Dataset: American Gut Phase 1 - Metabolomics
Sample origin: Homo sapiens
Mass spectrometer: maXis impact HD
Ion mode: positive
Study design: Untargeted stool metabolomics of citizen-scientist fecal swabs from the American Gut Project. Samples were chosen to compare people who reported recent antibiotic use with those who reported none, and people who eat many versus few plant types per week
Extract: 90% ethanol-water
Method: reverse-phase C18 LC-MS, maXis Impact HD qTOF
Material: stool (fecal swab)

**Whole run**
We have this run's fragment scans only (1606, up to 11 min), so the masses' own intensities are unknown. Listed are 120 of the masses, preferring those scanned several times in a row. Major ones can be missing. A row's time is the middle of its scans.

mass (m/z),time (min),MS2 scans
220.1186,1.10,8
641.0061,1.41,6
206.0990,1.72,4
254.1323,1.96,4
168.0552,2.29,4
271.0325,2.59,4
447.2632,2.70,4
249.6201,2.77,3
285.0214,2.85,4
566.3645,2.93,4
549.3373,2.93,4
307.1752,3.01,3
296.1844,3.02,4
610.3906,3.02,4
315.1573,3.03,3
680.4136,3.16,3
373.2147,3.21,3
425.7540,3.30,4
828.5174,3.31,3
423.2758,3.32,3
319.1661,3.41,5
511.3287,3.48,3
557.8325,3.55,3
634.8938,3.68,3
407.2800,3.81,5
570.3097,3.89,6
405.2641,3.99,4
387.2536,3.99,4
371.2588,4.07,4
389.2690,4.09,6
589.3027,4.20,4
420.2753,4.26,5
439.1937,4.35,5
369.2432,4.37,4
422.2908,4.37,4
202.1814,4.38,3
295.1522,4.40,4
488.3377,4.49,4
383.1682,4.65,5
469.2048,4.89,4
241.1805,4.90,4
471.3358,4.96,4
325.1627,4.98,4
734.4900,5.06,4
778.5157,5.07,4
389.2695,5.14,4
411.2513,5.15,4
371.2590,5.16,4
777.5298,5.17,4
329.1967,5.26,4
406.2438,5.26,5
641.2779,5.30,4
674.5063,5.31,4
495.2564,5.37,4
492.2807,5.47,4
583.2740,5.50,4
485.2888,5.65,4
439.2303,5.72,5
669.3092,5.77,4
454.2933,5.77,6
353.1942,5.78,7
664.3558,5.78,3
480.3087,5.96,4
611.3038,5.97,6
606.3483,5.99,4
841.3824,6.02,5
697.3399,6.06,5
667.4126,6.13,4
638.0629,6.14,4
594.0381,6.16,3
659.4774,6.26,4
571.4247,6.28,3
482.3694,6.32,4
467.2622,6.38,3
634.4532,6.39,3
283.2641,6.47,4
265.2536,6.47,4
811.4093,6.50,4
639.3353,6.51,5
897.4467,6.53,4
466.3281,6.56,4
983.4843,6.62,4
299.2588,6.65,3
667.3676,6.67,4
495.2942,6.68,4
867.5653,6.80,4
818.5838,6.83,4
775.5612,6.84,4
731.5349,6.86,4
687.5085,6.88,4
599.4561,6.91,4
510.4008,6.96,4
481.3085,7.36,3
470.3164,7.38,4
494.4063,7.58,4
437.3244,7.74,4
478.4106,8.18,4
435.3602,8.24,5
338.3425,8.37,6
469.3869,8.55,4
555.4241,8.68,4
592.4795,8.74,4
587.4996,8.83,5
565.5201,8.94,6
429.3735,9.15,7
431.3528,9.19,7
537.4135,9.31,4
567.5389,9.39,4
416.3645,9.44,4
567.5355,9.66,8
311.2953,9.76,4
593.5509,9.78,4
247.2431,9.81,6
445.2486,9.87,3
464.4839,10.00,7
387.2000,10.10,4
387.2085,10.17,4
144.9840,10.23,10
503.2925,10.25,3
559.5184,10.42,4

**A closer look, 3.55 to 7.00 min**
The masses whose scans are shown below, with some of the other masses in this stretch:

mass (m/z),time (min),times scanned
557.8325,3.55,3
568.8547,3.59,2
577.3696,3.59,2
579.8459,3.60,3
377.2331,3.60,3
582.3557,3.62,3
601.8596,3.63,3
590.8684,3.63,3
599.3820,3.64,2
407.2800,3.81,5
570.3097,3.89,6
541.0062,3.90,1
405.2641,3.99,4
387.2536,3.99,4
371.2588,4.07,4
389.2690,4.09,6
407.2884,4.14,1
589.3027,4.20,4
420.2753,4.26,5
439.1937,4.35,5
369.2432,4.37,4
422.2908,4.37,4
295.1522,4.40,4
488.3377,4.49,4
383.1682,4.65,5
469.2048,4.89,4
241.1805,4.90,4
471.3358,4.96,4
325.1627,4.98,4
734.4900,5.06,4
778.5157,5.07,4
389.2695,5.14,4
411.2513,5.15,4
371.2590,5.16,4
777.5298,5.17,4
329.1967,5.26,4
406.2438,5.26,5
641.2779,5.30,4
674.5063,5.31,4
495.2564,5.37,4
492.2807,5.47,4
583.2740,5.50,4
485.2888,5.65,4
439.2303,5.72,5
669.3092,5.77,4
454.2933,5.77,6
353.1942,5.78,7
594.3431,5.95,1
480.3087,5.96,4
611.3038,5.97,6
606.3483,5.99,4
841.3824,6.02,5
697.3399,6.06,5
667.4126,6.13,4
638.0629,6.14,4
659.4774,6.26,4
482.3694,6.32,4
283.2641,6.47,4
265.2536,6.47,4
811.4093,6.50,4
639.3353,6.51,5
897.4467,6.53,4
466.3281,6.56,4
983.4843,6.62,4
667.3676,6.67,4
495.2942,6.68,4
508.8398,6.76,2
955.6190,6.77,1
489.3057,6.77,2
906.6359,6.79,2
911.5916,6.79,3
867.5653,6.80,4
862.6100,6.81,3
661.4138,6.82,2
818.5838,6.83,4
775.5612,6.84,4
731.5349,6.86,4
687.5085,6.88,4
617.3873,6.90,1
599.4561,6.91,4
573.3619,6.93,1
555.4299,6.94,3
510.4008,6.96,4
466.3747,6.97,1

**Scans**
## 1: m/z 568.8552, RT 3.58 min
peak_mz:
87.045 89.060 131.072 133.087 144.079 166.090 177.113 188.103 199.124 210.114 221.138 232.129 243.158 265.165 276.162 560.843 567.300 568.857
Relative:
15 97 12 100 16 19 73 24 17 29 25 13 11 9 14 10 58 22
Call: Small ions: 89.060 C4H9O2+, 87.045 C4H7O2+. Possible markers: 89.060 (polyethylene glycol unit). No formula scored well. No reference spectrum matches.

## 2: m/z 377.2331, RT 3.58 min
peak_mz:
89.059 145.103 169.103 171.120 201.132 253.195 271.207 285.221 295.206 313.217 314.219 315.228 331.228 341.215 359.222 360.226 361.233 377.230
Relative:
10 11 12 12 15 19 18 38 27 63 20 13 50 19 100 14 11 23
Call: The ion is C22H33O5+. A better scan would help confirm this. (p = 0.91).
Fragment ions: 253.195: C19H25+ | 285.221: C20H29O+ (loss of C2H4O4) | 295.206: C21H27O+ | 313.217: C21H29O2+ (loss of CH2O2 + H2O) | 331.228: C21H31O3+ (loss of CH2O2) | 359.222: C22H31O4+ (loss of H2O) | 377.230: precursor

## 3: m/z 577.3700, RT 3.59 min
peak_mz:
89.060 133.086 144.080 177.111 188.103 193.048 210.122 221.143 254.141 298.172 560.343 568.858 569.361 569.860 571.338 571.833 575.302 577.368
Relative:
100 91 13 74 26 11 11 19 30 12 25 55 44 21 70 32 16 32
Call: Mass differences fit NH3 to 560.343. Small ions: 144.080 C10H10N+, 89.060 C4H9O2+. Possible markers: 89.060 (polyethylene glycol unit). No formula scored well. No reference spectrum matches.

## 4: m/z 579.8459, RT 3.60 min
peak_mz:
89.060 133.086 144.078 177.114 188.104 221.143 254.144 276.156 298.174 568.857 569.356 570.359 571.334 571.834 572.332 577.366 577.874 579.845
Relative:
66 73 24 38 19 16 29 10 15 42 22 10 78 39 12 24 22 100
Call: Small ions: 89.060 C4H9O2+. Possible markers: 89.060 (polyethylene glycol unit). No formula scored well. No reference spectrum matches.

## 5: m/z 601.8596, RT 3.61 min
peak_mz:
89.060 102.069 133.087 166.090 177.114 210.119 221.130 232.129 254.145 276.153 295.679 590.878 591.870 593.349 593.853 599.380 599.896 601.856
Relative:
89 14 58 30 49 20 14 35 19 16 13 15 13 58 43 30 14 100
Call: Small ions: 89.060 C4H9O2+. Possible markers: 89.060 (polyethylene glycol unit). No formula scored well. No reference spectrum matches.

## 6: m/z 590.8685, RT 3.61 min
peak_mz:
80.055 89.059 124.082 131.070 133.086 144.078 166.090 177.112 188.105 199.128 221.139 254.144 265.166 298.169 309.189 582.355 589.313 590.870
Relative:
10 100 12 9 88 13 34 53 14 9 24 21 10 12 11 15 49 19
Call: Small ions: 89.059 C4H9O2+. Possible markers: 89.059 (polyethylene glycol unit). No formula scored well. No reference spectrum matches.

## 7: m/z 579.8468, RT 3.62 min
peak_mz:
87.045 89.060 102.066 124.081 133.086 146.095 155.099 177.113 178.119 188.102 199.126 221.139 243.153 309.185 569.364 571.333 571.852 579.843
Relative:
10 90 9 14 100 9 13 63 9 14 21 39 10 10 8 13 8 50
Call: Small ions: 89.060 C4H9O2+, 87.045 C4H7O2+. Possible markers: 89.060 (polyethylene glycol unit). No formula scored well. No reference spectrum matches.

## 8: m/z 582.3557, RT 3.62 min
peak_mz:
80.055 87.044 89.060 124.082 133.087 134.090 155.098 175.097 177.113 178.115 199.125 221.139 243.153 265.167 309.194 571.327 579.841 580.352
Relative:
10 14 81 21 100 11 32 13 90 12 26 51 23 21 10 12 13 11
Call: Small ions: 89.060 C4H9O2+, 87.044 C4H7O2+. Possible markers: 89.060 (polyethylene glycol unit). No formula scored well. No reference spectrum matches.

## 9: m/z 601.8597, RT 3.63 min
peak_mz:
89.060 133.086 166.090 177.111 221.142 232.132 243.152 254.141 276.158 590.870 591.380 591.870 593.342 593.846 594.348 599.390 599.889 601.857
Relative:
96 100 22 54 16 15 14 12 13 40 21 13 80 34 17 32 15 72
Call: Small ions: 89.060 C4H9O2+. Possible markers: 89.060 (polyethylene glycol unit). No formula scored well. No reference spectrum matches.

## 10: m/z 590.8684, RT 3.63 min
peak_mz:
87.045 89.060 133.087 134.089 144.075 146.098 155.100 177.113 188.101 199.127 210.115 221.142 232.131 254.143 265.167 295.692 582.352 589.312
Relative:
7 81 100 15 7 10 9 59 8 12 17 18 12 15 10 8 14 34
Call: Small ions: 89.060 C4H9O2+. Possible markers: 89.060 (polyethylene glycol unit). No formula scored well. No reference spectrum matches.

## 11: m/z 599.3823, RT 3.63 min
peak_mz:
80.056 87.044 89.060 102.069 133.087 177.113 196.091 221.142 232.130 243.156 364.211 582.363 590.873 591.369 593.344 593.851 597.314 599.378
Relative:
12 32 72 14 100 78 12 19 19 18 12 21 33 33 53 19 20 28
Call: Small ions: 89.060 C4H9O2+, 87.044 C4H7O2+. Possible markers: 89.060 (polyethylene glycol unit). No formula scored well. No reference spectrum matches.

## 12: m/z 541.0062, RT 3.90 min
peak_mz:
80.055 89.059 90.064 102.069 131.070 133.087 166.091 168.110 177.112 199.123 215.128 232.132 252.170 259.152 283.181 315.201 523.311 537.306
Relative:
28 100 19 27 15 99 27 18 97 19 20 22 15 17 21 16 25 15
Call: Small ions: 89.059 C4H9O2+. Possible markers: 89.059 (polyethylene glycol unit). No formula scored well. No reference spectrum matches.

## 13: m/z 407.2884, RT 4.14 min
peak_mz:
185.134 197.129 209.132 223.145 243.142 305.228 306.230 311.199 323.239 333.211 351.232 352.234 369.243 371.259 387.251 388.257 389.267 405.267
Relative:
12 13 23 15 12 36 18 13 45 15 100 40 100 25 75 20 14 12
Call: No formula scored well. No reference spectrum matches.

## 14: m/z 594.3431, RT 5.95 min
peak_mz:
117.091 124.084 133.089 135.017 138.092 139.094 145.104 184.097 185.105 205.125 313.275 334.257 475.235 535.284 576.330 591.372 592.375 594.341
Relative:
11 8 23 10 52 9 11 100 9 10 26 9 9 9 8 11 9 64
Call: Small ions: 117.091 C6H13O2+. No formula scored well. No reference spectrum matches.

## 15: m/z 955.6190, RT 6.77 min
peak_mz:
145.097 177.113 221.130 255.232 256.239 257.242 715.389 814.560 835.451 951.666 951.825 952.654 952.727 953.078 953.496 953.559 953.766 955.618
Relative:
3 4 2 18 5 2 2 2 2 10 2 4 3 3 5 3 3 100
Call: The ion is C46H92NaO18+. Another ion of the same compound would help confirm this.

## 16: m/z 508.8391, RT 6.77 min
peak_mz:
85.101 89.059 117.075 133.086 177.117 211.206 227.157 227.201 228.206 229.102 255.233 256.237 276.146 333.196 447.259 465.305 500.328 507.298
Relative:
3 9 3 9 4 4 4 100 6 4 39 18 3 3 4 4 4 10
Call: Small ions: 89.059 C4H9O2+. No formula scored well. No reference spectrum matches.

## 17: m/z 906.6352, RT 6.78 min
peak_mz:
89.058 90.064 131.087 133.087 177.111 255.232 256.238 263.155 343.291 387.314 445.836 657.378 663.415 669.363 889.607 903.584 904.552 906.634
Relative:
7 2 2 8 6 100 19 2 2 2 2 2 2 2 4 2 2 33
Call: Likely CCCCCCCCCCCCCC(=O)OCCOCCOCCOCCOCCOCCOCCOCCOCCOCCOCCOCCOCCOCCOCCO or a close isomer (C44H88O17, [M+NH4]+). (p = 0.76).
Fragment ions: 177.111: C8H17O4+ | 255.232: C16H31O2+ | 906.634: precursor

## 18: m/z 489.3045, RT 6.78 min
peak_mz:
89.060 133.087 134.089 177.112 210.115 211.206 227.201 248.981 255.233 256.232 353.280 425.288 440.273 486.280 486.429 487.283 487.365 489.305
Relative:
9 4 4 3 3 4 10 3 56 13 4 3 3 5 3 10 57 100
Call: Tentative composition C25H45O9+. This spectrum alone may not be enough to confirm it.

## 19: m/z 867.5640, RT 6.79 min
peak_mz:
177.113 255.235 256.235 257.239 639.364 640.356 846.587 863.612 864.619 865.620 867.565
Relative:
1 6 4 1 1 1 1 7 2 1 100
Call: Tentative composition C42H84NaO16+. Another ion of the same compound would help confirm this.

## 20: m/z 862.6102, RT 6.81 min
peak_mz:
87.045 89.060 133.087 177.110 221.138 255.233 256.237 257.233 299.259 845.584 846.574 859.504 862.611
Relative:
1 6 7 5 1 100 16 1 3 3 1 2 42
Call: Likely CCCCCCCCCCCCCC(=O)OCCOCCOCCOCCOCCOCCOCCOCCOCCOCCOCCOCCOCCOCCO or a close isomer (C42H84O16, [M+NH4]+). (p = 0.78). Class: Fatty Acyls.
Fragment ions: 89.060: C4H9O2+ | 255.233: C16H31O2+ | 862.611: precursor

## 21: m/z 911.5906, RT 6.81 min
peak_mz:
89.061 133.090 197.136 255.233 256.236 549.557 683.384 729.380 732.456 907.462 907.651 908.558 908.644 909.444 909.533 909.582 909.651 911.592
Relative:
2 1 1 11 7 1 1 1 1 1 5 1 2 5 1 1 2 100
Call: Appears at about the same time as scan 17, and the two masses fit one molecule, C44H88O17, as [M+NH4]+ there and [M+Na]+ here. Likely CCCCCCCCCCCCCC(=O)OCCOCCOCCOCCOCCOCCOCCOCCOCCOCCOCCOCCOCCOCCOCCO or a close isomer (C44H88O17, [M+Na]+).

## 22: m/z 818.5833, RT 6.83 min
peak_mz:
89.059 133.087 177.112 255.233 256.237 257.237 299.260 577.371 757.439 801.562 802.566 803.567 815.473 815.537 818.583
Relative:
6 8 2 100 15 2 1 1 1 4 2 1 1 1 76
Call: Likely CCCCCCCCCCCCCC(=O)OCCOCCOCCOCCOCCOCCOCCOCCOCCOCCOCCOCCOCCO or a close isomer (C40H80O15, [M+NH4]+). (p = 0.78). Class: Fatty Acyls.
Fragment ions: 89.059: C4H9O2+ | 255.233: C16H31O2+ | 818.583: precursor

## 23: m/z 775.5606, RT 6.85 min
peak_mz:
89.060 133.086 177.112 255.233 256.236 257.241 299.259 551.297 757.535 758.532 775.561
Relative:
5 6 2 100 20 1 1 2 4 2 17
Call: Tentative composition C39H81O14+. What was isolated is the M+2 isotope of that ion.

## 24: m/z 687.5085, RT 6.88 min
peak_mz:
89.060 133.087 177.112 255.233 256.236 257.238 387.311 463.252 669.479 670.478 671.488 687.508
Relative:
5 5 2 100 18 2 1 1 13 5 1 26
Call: Tentative composition C35H73O12+. (p = 0.73) Class: Organooxygen compounds. What was isolated is the M+2 isotope of that ion.

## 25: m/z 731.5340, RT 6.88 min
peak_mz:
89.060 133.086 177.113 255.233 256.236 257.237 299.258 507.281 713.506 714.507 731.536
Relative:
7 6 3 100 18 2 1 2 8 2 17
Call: Small ions: 89.060 C4H9O2+. No formula scored well. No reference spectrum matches.

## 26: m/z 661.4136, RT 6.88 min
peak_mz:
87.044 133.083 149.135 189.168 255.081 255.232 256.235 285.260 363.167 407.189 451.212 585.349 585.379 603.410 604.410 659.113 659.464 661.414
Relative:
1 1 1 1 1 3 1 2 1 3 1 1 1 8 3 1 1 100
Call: The ion is C32H62NaO12+. A better scan would help confirm this.

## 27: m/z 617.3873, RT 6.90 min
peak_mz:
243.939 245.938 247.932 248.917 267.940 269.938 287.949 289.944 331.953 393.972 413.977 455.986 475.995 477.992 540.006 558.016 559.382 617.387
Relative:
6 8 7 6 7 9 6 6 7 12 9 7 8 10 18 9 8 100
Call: Tentative composition C30H58NaO11+. A better scan would help confirm this.

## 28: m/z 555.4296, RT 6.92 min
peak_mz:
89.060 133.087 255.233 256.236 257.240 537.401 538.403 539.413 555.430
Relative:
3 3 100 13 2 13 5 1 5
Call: Tentative composition C29H61O9+. What was isolated is the M+2 isotope of that ion.

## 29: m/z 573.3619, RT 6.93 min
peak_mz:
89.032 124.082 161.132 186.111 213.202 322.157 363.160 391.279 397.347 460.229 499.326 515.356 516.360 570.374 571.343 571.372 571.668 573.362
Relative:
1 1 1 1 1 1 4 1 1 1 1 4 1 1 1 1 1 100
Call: The ion is C28H54NaO10+. A better scan would help confirm this.

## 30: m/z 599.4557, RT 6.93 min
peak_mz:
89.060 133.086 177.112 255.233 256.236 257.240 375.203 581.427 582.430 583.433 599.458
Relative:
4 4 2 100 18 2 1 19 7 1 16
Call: Tentative composition C40H59N2O2+. This spectrum alone may not be enough to confirm it.

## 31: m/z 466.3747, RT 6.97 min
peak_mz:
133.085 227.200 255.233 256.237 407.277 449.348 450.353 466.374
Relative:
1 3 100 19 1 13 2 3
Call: [M+NH4]+ of C24H48O7; a weak lead is CCCCCCCCCCCCCC(=O)OCCOCCOCCOCCOCCO or something close to it. (p = 0.67).
Fragment ions: 255.233: C16H31O2+ | 449.348: C24H49O7+ (loss of NH3) | 466.374: precursor

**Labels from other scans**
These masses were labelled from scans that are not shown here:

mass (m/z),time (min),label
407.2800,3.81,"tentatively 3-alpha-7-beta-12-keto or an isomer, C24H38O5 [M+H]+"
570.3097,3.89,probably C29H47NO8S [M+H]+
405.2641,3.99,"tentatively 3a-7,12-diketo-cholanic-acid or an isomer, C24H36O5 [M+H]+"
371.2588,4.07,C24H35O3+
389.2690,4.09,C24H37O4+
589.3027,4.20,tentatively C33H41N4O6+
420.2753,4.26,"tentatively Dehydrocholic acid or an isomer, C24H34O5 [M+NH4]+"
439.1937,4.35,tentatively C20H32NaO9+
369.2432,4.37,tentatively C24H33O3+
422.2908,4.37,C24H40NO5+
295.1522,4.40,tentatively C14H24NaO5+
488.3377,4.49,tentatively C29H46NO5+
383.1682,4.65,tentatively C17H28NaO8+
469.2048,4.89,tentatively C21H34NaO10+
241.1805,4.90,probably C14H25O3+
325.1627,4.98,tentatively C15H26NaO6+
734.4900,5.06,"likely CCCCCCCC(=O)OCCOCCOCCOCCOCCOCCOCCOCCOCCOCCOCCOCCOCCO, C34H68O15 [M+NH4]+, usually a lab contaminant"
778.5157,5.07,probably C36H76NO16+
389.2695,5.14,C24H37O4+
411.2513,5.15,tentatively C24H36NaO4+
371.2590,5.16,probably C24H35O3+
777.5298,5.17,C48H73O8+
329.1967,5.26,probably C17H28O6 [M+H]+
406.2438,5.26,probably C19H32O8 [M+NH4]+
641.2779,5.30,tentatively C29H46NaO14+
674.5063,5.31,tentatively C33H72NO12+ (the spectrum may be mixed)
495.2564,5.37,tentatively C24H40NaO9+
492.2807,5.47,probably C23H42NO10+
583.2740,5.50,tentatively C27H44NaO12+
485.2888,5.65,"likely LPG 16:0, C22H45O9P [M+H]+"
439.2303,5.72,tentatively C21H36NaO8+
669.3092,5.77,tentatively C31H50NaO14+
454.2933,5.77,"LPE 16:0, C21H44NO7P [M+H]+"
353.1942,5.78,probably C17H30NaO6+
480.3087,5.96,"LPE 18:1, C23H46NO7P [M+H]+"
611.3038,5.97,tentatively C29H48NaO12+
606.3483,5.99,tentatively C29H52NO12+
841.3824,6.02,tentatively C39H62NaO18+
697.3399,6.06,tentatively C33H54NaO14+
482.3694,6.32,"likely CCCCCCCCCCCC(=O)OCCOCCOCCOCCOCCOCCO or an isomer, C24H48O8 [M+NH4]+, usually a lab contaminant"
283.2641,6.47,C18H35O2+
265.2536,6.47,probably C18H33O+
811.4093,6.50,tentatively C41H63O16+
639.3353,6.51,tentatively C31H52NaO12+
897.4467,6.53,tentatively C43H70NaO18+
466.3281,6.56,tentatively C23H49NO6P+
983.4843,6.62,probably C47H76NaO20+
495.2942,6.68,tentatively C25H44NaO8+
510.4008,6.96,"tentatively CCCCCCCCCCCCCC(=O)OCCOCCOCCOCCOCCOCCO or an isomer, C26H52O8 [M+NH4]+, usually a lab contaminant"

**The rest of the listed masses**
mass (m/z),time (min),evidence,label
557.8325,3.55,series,"likely an ethoxylated polymer, in a series 44.026 Da apart in neutral mass"
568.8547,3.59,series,"likely an ethoxylated polymer, in a series 44.026 Da apart in neutral mass"
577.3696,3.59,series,"likely an ethoxylated polymer, in a series 44.026 Da apart in neutral mass"
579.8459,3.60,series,"likely an ethoxylated polymer, in a series 44.026 Da apart in neutral mass"
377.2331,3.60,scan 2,probably C22H33O5+
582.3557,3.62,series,"likely an ethoxylated polymer, in a series 44.026 Da apart in neutral mass"
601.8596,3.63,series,"likely an ethoxylated polymer, in a series 44.026 Da apart in neutral mass"
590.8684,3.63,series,"likely an ethoxylated polymer, in a series 44.026 Da apart in neutral mass"
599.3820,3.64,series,"likely an ethoxylated polymer, in a series 44.026 Da apart in neutral mass"
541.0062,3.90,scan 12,not assigned
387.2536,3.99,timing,"probably [M+H-H2O]+ of the molecule that gives 405.2641 (tentatively 3a-7,12-diketo-cholanic-acid or an isomer)"
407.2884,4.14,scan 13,not assigned
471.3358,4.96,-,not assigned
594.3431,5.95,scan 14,not assigned
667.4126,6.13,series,"likely an ethoxylated polymer, in a series 44.026 Da apart in neutral mass"
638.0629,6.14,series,"likely an ethoxylated polymer, in a series 44.026 Da apart in neutral mass"
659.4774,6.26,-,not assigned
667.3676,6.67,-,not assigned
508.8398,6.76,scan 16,not assigned
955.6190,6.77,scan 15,probably C46H92NaO18+
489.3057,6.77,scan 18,tentatively C25H45O9+
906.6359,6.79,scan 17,"likely CCCCCCCCCCCCCC(=O)OCCOCCOCCOCCOCCOCCOCCOCCOCCOCCOCCOCCOCCOCCOCCO or an isomer, C44H88O17 [M+NH4]+, usually a lab contaminant"
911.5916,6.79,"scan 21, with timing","probably [M+Na]+ of the molecule that gives 906.6359 (C44H88O17), usually a lab contaminant"
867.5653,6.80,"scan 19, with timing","probably [M+Na]+ of the molecule that gives 862.6100 (C42H84O16), usually a lab contaminant"
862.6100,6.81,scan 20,"likely CCCCCCCCCCCCCC(=O)OCCOCCOCCOCCOCCOCCOCCOCCOCCOCCOCCOCCOCCOCCO or an isomer, C42H84O16 [M+NH4]+, usually a lab contaminant"
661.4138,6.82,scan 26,probably C32H62NaO12+
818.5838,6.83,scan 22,"likely CCCCCCCCCCCCCC(=O)OCCOCCOCCOCCOCCOCCOCCOCCOCCOCCOCCOCCOCCO or an isomer, C40H80O15 [M+NH4]+, usually a lab contaminant"
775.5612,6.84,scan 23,perhaps an isotope peak of C39H81O14+
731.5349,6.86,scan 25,not assigned
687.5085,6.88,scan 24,perhaps an isotope peak of C35H73O12+
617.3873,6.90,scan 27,tentatively C30H58NaO11+
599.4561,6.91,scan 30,tentatively C40H59N2O2+
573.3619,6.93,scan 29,probably C28H54NaO10+
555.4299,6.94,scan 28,perhaps an isotope peak of C29H61O9+
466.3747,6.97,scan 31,"tentatively CCCCCCCCCCCCCC(=O)OCCOCCOCCOCCOCCO or an isomer, C24H48O7 [M+NH4]+, usually a lab contaminant"

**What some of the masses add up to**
- At 3.99 min, 2 masses probably come from one molecule, tentatively 3a-7,12-diketo-cholanic-acid or an isomer (C24H36O5): 405.2641 [M+H]+ and 387.2536 [M+H-H2O]+.
- At 6.79 min, 2 masses probably come from one molecule, likely CCCCCCCCCCCCCC(=O)OCCOCCOCCOCCOCCOCCOCCOCCOCCOCCOCCOCCOCCOCCOCCO or an isomer (C44H88O17), usually a lab contaminant: 906.6359 [M+NH4]+ and 911.5916 [M+Na]+.
- At 6.81 min, 2 masses probably come from one molecule, likely CCCCCCCCCCCCCC(=O)OCCOCCOCCOCCOCCOCCOCCOCCOCCOCCOCCOCCOCCOCCO or an isomer (C42H84O16), usually a lab contaminant: 862.6100 [M+NH4]+ and 867.5653 [M+Na]+.